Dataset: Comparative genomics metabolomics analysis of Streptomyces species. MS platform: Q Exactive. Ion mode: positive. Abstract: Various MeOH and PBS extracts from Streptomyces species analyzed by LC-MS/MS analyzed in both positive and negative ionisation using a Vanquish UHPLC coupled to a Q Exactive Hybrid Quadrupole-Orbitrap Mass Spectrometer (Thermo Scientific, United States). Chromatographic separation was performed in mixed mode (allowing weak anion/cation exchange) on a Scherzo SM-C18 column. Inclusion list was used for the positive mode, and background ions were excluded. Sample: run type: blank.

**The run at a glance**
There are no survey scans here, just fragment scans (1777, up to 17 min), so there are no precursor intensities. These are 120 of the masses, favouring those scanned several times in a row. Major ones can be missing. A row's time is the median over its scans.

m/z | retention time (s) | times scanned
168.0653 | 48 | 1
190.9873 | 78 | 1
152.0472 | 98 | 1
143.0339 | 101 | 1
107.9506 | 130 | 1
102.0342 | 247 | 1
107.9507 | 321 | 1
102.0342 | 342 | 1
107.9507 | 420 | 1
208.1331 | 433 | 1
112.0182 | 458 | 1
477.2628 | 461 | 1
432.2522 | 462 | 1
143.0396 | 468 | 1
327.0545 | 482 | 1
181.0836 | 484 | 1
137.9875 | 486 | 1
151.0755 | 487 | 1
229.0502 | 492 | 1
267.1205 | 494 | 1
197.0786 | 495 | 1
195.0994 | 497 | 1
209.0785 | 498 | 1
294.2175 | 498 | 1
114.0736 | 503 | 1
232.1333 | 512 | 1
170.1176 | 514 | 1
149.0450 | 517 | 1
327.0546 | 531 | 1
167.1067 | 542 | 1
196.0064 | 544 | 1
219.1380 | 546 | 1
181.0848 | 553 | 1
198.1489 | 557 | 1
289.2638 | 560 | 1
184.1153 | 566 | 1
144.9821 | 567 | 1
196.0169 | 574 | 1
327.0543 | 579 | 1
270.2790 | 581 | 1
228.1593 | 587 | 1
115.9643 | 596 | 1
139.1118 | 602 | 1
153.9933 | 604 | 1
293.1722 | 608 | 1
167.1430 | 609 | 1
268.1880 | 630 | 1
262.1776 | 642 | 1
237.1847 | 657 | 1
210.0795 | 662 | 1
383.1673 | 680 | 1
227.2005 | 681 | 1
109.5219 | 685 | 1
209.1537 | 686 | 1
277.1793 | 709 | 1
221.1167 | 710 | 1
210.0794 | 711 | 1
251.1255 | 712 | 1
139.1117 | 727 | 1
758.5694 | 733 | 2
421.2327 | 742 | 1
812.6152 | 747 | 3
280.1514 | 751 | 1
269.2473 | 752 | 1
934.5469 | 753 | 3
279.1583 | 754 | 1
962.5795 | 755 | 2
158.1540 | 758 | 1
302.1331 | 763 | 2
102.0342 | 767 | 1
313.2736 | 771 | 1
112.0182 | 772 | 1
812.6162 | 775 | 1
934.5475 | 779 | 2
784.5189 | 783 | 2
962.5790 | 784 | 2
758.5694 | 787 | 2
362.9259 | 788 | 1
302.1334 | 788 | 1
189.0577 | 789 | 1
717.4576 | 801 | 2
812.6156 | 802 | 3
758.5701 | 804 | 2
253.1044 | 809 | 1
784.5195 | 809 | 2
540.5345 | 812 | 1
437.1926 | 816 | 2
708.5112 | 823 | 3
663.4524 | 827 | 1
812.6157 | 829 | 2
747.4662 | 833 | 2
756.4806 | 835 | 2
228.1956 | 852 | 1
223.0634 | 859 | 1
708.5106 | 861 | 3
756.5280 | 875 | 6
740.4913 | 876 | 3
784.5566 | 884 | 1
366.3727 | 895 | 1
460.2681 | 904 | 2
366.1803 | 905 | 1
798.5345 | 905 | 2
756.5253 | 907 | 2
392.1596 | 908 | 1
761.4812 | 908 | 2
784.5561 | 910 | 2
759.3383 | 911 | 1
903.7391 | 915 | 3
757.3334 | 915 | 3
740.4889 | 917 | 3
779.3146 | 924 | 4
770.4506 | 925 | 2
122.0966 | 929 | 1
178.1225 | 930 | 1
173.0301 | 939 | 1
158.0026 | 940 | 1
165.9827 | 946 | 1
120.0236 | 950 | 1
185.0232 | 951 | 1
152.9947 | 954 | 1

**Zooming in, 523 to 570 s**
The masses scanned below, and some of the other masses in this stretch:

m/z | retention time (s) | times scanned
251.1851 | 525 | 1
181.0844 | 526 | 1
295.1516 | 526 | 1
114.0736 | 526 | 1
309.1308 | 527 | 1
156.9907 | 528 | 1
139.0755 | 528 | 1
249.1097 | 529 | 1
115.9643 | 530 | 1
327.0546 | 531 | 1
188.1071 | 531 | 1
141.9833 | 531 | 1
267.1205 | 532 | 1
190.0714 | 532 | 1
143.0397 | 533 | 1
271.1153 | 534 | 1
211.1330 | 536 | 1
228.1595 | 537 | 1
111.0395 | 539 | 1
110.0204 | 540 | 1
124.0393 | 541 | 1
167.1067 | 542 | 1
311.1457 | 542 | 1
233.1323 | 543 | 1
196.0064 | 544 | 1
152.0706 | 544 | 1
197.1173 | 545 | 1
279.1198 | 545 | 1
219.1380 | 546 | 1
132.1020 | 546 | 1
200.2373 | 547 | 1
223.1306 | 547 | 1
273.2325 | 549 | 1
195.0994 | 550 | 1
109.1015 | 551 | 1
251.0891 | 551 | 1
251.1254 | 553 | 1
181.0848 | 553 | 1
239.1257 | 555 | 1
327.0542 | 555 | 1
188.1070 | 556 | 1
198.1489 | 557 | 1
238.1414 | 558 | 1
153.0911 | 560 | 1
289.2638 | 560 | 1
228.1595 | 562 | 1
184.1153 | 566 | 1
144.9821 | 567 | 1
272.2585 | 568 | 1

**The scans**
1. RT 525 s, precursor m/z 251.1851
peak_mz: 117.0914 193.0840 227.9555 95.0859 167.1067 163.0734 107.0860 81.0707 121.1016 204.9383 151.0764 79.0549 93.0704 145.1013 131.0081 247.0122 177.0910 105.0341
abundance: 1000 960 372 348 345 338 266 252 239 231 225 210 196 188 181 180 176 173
Likely formula C12H26O5 ([M+H]+, ion C12H27O5+).
Assigned peaks:
- 167.1067 C10H15O2+
- 121.1016 C9H13+
- 117.0914 C6H13O2+
- 107.0860 C8H11+
- 95.0859 C7H11+
- 93.0704 C7H9+
- 81.0707 C6H9+
- 79.0549 C6H7+

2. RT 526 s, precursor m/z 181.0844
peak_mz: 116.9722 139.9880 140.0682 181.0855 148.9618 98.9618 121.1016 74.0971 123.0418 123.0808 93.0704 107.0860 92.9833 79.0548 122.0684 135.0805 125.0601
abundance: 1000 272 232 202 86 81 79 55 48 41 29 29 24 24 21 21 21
Fragments with one fitting formula: 121.1016 C9H13+, 74.0971 C4H12N+.

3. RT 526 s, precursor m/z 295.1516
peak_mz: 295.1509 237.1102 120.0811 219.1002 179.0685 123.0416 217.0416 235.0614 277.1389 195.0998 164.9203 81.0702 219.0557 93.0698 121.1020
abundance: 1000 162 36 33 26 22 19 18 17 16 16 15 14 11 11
Fragments with one fitting formula: 120.0811 C8H10N+, 93.0698 C7H9+, 81.0702 C6H9+. Formula candidates: C14H24NaO5+, score 0.13.

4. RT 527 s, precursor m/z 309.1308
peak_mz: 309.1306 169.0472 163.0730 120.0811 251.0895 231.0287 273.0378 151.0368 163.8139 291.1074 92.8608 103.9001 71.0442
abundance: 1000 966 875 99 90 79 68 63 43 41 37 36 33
Precursor loses C6H10O4 to 163.0730. Fragments with one fitting formula: 120.0811 C8H10N+. Formula candidates: C14H22NaO6+, score 0.10.

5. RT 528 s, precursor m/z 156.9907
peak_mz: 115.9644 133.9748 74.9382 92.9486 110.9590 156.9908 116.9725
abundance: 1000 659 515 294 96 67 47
Likely inorganic or metal-containing ion.

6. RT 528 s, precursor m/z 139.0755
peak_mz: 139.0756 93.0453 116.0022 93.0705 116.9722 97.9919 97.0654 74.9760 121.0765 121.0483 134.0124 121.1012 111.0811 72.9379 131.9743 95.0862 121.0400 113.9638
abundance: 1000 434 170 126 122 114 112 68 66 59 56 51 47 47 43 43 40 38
Tentative composition C8H11O2+.

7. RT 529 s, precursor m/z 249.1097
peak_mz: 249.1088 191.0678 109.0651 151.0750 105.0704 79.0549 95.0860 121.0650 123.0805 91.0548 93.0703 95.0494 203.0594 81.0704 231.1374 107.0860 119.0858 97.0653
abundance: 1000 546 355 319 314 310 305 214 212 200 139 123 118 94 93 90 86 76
Likely formula C12H18O4 ([M+Na]+, ion C12H18NaO4+).
Assigned peaks:
- 249.1088 precursor
- 191.0678 C9H12NaO3+
- 151.0750 C9H11O2+
- 123.0805 C8H11O+
- 121.0650 C8H9O+
- 119.0858 C9H11+
- 109.0651 C7H9O+
- 107.0860 C8H11+
- 105.0704 C8H9+
- 97.0653 C6H9O+
- 95.0860 C7H11+
- 95.0494 C6H7O+
- 93.0703 C7H9+
- 91.0548 C7H7+
- 81.0704 C6H9+
- 79.0549 C6H7+

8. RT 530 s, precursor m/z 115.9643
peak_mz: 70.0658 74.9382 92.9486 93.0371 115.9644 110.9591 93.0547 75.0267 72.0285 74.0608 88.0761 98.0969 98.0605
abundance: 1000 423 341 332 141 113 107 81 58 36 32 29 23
Likely inorganic or metal-containing ion.

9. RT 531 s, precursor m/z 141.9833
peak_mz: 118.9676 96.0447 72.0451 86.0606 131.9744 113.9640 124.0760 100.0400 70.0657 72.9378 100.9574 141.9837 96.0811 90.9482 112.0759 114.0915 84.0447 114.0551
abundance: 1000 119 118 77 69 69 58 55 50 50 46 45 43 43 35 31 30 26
Likely chromium adduct ion: CrC2H6N2O2+.

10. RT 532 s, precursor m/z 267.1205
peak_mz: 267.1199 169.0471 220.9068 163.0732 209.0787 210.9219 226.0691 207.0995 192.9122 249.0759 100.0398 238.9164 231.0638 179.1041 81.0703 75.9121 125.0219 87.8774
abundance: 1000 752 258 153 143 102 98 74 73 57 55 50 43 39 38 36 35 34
Tentative composition C12H20NaO5+. This scan alone may not settle the call.
Assigned peaks:
- 267.1199 precursor
- 209.0787 C9H14NaO4+
- 207.0995 C10H16NaO3+
- 179.1041 C9H16NaO2+
- 169.0471 C6H10NaO4+
- 163.0732 C8H12NaO2+
- 125.0219 C4H6NaO3+
- 81.0703 C6H9+

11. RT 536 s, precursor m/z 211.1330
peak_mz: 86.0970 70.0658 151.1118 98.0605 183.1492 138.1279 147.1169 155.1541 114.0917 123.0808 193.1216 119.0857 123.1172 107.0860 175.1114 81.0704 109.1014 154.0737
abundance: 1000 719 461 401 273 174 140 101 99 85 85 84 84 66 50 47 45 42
Precursor loses C2H4O2 to 151.1118, CH2O2 + H2O to 147.1169. Fragments with one fitting formula: 151.1118 C10H15O+, 147.1169 C11H15+, 138.1279 C9H16N+, 123.1172 C9H15+, 123.0808 C8H11O+, 119.0857 C9H11+, 107.0860 C8H11+, 86.0970 C5H12N+.

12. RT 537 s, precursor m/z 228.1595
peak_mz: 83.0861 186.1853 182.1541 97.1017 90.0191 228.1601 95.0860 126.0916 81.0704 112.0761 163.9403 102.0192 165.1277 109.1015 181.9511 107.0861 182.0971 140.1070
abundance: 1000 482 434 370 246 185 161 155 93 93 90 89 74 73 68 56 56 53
The ion is C12H22NO3+.
Assigned peaks:
- 228.1601 precursor
- 182.1541 C11H20NO+
- 165.1277 C11H17O+
- 140.1070 C8H14NO+
- 126.0916 C7H12NO+
- 112.0761 C6H10NO+
- 109.1015 C8H13+
- 107.0861 C8H11+
- 102.0192 C3H4NO3+
- 97.1017 C7H13+
- 95.0860 C7H11+
- 90.0191 C2H4NO3+
- 83.0861 C6H11+
- 81.0704 C6H9+
Structure candidates for C12H21NO3 [M+H]+, most likely first:
- CCCCCC=CCCCNC(=O)C(=O)O (in silico), p=13%
- something else, p=87%

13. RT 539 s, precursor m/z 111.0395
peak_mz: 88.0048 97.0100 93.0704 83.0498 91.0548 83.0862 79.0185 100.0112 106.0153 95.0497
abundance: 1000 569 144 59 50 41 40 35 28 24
Unassigned.

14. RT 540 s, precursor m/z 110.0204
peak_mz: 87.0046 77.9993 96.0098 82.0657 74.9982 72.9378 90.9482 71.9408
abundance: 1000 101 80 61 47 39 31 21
Likely inorganic or metal-containing ion. This scan alone may not settle the call.

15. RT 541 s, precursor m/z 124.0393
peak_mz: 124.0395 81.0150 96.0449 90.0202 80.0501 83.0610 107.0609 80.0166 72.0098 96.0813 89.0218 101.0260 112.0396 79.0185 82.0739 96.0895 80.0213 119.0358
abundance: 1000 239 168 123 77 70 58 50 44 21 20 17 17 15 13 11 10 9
Likely formula C6H5NO2 ([M+H]+, ion C6H6NO2+).

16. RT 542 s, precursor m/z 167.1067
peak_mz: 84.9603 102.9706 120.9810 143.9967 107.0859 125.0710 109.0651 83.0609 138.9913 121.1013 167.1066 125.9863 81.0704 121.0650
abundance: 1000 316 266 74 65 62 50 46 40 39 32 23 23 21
Tentative composition C10H15O2+. Much of the strong signal is not assigned to this ion.

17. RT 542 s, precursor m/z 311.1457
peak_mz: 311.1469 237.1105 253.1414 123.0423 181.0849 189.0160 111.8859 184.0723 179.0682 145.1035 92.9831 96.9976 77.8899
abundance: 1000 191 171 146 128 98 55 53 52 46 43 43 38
Tentative composition C14H24NaO6+. The call may need more than this one scan.
Assigned peaks:
- 311.1469 precursor
- 253.1414 C12H22NaO4+
- 237.1105 C11H18NaO4+
- 179.0682 C8H12NaO3+
- 123.0423 C5H8NaO2+

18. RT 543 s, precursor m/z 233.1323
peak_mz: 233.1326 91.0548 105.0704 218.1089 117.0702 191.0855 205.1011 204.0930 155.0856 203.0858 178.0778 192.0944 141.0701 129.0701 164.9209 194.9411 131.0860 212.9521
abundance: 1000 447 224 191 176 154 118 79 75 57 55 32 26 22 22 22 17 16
The ion is C18H17+.
Assigned peaks:
- 233.1326 precursor
- 218.1089 C17H14+•
- 205.1011 C16H13+
- 204.0930 C16H12+•
- 203.0858 C16H11+
- 191.0855 C15H11+
- 178.0778 C14H10+•
- 155.0856 C12H11+
- 141.0701 C11H9+
- 129.0701 C10H9+
- 117.0702 C9H9+
- 105.0704 C8H9+
- 91.0548 C7H7+

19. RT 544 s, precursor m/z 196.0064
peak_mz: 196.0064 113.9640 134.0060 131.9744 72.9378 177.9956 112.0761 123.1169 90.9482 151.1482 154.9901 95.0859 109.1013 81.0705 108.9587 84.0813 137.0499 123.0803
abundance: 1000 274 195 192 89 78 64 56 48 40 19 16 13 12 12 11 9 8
Precursor loses H2O to 177.9956.

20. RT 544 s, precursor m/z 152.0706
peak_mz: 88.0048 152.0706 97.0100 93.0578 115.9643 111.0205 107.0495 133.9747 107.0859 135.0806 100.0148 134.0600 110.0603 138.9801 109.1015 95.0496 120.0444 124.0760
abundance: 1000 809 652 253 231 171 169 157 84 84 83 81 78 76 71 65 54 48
Tentative composition C8H10NO2+. Much of the strong signal is not assigned to this ion.

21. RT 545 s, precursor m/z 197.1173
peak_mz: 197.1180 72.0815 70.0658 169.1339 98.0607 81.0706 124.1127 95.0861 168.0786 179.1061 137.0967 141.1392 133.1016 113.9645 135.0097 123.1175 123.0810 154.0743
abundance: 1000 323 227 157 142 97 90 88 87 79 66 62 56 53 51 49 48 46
Precursor loses H2O to 179.1061, C2H4O2 to 137.0967, CH2O2 + H2O to 133.1016, C2H2O3 to 123.1175. Fragments with one fitting formula: 137.0967 C9H13O+, 133.1016 C10H13+, 124.1127 C8H14N+, 123.1175 C9H15+, 123.0810 C8H11O+, 95.0861 C7H11+.

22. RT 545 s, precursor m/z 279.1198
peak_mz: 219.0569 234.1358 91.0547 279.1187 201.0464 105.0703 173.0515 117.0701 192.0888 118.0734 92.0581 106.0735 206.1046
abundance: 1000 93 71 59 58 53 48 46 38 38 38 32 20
Tentative composition C13H20NaO5+. This ion alone may not settle the call.

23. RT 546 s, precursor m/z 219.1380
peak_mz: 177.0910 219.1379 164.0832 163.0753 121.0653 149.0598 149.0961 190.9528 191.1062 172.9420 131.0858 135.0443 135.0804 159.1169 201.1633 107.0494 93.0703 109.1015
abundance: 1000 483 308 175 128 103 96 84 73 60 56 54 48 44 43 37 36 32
The ion is C14H19O2+.
Assigned peaks:
- 219.1379 precursor
- 191.1062 C12H15O2+
- 177.0910 C11H13O2+
- 164.0832 C10H12O2+•
- 163.0753 C10H11O2+
- 159.1169 C12H15+
- 149.0961 C10H13O+
- 149.0598 C9H9O2+
- 135.0804 C9H11O+
- 135.0443 C8H7O2+
- 131.0858 C10H11+
- 121.0653 C8H9O+
Structure candidates for C14H18O2 [M+H]+, most likely first:
- 2,2,7,7-tetramethyl-3,6-dihydrofuro[3,2-g][1]benzofuran, CC1(C)Cc2ccc3c(c2O1)OC(C)(C)C3, p=12%
- 3,8-dimethyl-2,3,4,7,8,9-hexahydropyrano[2,3-g]chromene, CC1COc2cc3c(cc2C1)OCC(C)C3, p=5%
- 2,2-dimethyl-7-(2-methylprop-2-enoxy)-3H-1-benzofuran, C=C(C)COc1cccc2c1OC(C)(C)C2, p=4%
- something else, p=79%

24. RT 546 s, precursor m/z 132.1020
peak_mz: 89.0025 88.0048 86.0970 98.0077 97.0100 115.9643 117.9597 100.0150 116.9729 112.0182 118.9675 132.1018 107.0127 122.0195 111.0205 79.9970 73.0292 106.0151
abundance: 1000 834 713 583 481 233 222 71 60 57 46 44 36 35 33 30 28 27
Likely formula C6H13NO2 ([M+H]+, ion C6H14NO2+). Much of the strong signal is not assigned to this ion.

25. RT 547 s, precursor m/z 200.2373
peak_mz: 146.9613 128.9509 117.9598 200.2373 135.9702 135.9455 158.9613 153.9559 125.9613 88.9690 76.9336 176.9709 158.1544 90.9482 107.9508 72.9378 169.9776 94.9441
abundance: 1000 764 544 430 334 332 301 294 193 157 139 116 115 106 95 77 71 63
Tentative composition C13H30N+. This scan alone may not settle the call. Much of the strong signal is not assigned to this ion.

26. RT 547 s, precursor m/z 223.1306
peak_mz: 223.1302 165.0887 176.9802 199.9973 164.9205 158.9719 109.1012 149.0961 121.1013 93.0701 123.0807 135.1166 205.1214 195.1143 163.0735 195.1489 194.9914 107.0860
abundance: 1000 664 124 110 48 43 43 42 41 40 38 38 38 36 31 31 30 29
Tentative composition C11H20NaO3+. The call may need more than this one scan.
Assigned peaks:
- 223.1302 precursor
- 165.0887 C8H14NaO2+
- 163.0735 C8H12NaO2+
- 149.0961 C10H13O+
- 135.1166 C10H15+
- 123.0807 C8H11O+
- 121.1013 C9H13+
- 109.1012 C8H13+
- 107.0860 C8H11+
- 93.0701 C7H9+

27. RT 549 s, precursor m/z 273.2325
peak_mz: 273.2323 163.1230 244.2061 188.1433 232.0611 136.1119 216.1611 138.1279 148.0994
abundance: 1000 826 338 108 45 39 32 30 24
The ion is C18H29N2+.
Assigned peaks:
- 273.2323 precursor
- 244.2061 C17H26N+
- 188.1433 C13H18N+
- 163.1230 C10H15N2+
- 136.1119 C9H14N+

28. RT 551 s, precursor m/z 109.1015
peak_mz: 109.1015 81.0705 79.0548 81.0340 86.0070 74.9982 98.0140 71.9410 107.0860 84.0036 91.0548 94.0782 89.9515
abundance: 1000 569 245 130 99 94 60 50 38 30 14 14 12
The ion is C8H13+.
Assigned peaks:
- 109.1015 precursor
- 81.0705 C6H9+
- 79.0548 C6H7+

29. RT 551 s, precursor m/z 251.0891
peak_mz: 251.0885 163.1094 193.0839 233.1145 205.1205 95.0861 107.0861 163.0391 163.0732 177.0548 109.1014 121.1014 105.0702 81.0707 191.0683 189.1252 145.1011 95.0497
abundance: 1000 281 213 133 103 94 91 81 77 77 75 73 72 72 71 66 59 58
The ion is C11H16NaO5+. This ion alone may not settle the call.
Assigned peaks:
- 251.0885 precursor
- 193.0839 C9H14NaO3+
- 191.0683 C9H12NaO3+
- 177.0548 C10H9O3+
- 163.1094 C9H16NaO+
- 163.0732 C8H12NaO2+
- 163.0391 C9H7O3+
- 121.1014 C9H13+
- 109.1014 C8H13+
- 107.0861 C8H11+
- 105.0702 C8H9+
- 95.0861 C7H11+
- 95.0497 C6H7O+
- 81.0707 C6H9+

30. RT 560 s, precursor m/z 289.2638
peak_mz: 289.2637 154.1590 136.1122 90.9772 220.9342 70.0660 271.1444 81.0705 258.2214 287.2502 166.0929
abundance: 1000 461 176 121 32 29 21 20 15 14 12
The ion is C19H33N2+.
Assigned peaks:
- 289.2637 precursor
- 154.1590 C10H20N+
- 136.1122 C9H14N+
- 81.0705 C6H9+
- 70.0660 C4H8N+

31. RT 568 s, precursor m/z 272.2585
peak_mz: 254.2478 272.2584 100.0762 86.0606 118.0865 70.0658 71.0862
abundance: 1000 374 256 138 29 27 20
Likely formula C16H33NO2 ([M+H]+, ion C16H34NO2+).
Assigned peaks:
- 272.2584 precursor
- 254.2478 C16H32NO+
- 100.0762 C5H10NO+
- 86.0606 C4H8NO+
Structure candidates for C16H33NO2 [M+H]+, most likely first:
- CCCCCCCCCCCCN1CCOC(O)C1 (in silico), p=11%
- something else, p=89%

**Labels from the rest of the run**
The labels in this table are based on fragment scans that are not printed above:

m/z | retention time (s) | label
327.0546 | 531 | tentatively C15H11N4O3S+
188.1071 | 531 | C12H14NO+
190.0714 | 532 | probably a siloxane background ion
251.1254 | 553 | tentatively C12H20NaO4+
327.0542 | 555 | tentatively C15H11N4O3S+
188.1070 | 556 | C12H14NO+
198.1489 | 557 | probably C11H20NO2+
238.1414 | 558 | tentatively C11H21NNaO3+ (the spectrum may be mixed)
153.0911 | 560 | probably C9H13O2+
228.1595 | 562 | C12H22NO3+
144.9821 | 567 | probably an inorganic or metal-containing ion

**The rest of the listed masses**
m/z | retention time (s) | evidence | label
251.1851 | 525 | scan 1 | probably C12H26O5 [M+H]+
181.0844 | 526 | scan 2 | not assigned
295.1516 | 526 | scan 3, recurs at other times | not assigned (perhaps background, or a peak's tail)
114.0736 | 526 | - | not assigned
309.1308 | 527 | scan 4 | not assigned
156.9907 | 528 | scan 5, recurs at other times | probably an inorganic or metal-containing ion (perhaps background, or a peak's tail)
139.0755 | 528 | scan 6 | tentatively C8H11O2+
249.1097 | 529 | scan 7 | probably C12H18O4 [M+Na]+
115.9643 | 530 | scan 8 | probably an inorganic or metal-containing ion
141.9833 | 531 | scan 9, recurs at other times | probably a chromium adduct ion (perhaps background, or a peak's tail)
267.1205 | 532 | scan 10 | tentatively C12H20NaO5+
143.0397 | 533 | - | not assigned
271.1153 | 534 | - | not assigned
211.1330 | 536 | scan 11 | not assigned
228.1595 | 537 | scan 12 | C12H22NO3+
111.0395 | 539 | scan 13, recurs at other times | not assigned (perhaps background, or a peak's tail)
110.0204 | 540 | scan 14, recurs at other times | probably an inorganic or metal-containing ion (perhaps background, or a peak's tail)
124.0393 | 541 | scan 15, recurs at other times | probably C6H5NO2 [M+H]+ (perhaps background, or a peak's tail)
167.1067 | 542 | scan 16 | tentatively C10H15O2+ (the spectrum may be mixed)
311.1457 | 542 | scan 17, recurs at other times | tentatively C14H24NaO6+ (perhaps background, or a peak's tail)
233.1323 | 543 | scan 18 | C18H17+
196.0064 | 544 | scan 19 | not assigned
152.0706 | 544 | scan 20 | tentatively C8H10NO2+ (the spectrum may be mixed)
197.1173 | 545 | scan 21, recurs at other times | not assigned (perhaps background, or a peak's tail)
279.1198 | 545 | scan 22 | tentatively C13H20NaO5+
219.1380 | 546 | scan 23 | C14H19O2+
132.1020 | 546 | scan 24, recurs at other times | probably C6H13NO2 [M+H]+ (the spectrum may be mixed) (perhaps background, or a peak's tail)
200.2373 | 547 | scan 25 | tentatively C13H30N+ (the spectrum may be mixed)
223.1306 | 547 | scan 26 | tentatively C11H20NaO3+
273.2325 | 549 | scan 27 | C18H29N2+
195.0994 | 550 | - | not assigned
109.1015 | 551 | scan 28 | C8H13+
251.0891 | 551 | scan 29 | probably C11H16NaO5+
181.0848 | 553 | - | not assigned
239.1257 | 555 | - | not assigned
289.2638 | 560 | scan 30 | C19H33N2+
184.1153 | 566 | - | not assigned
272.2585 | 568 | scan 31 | probably C16H33NO2 [M+H]+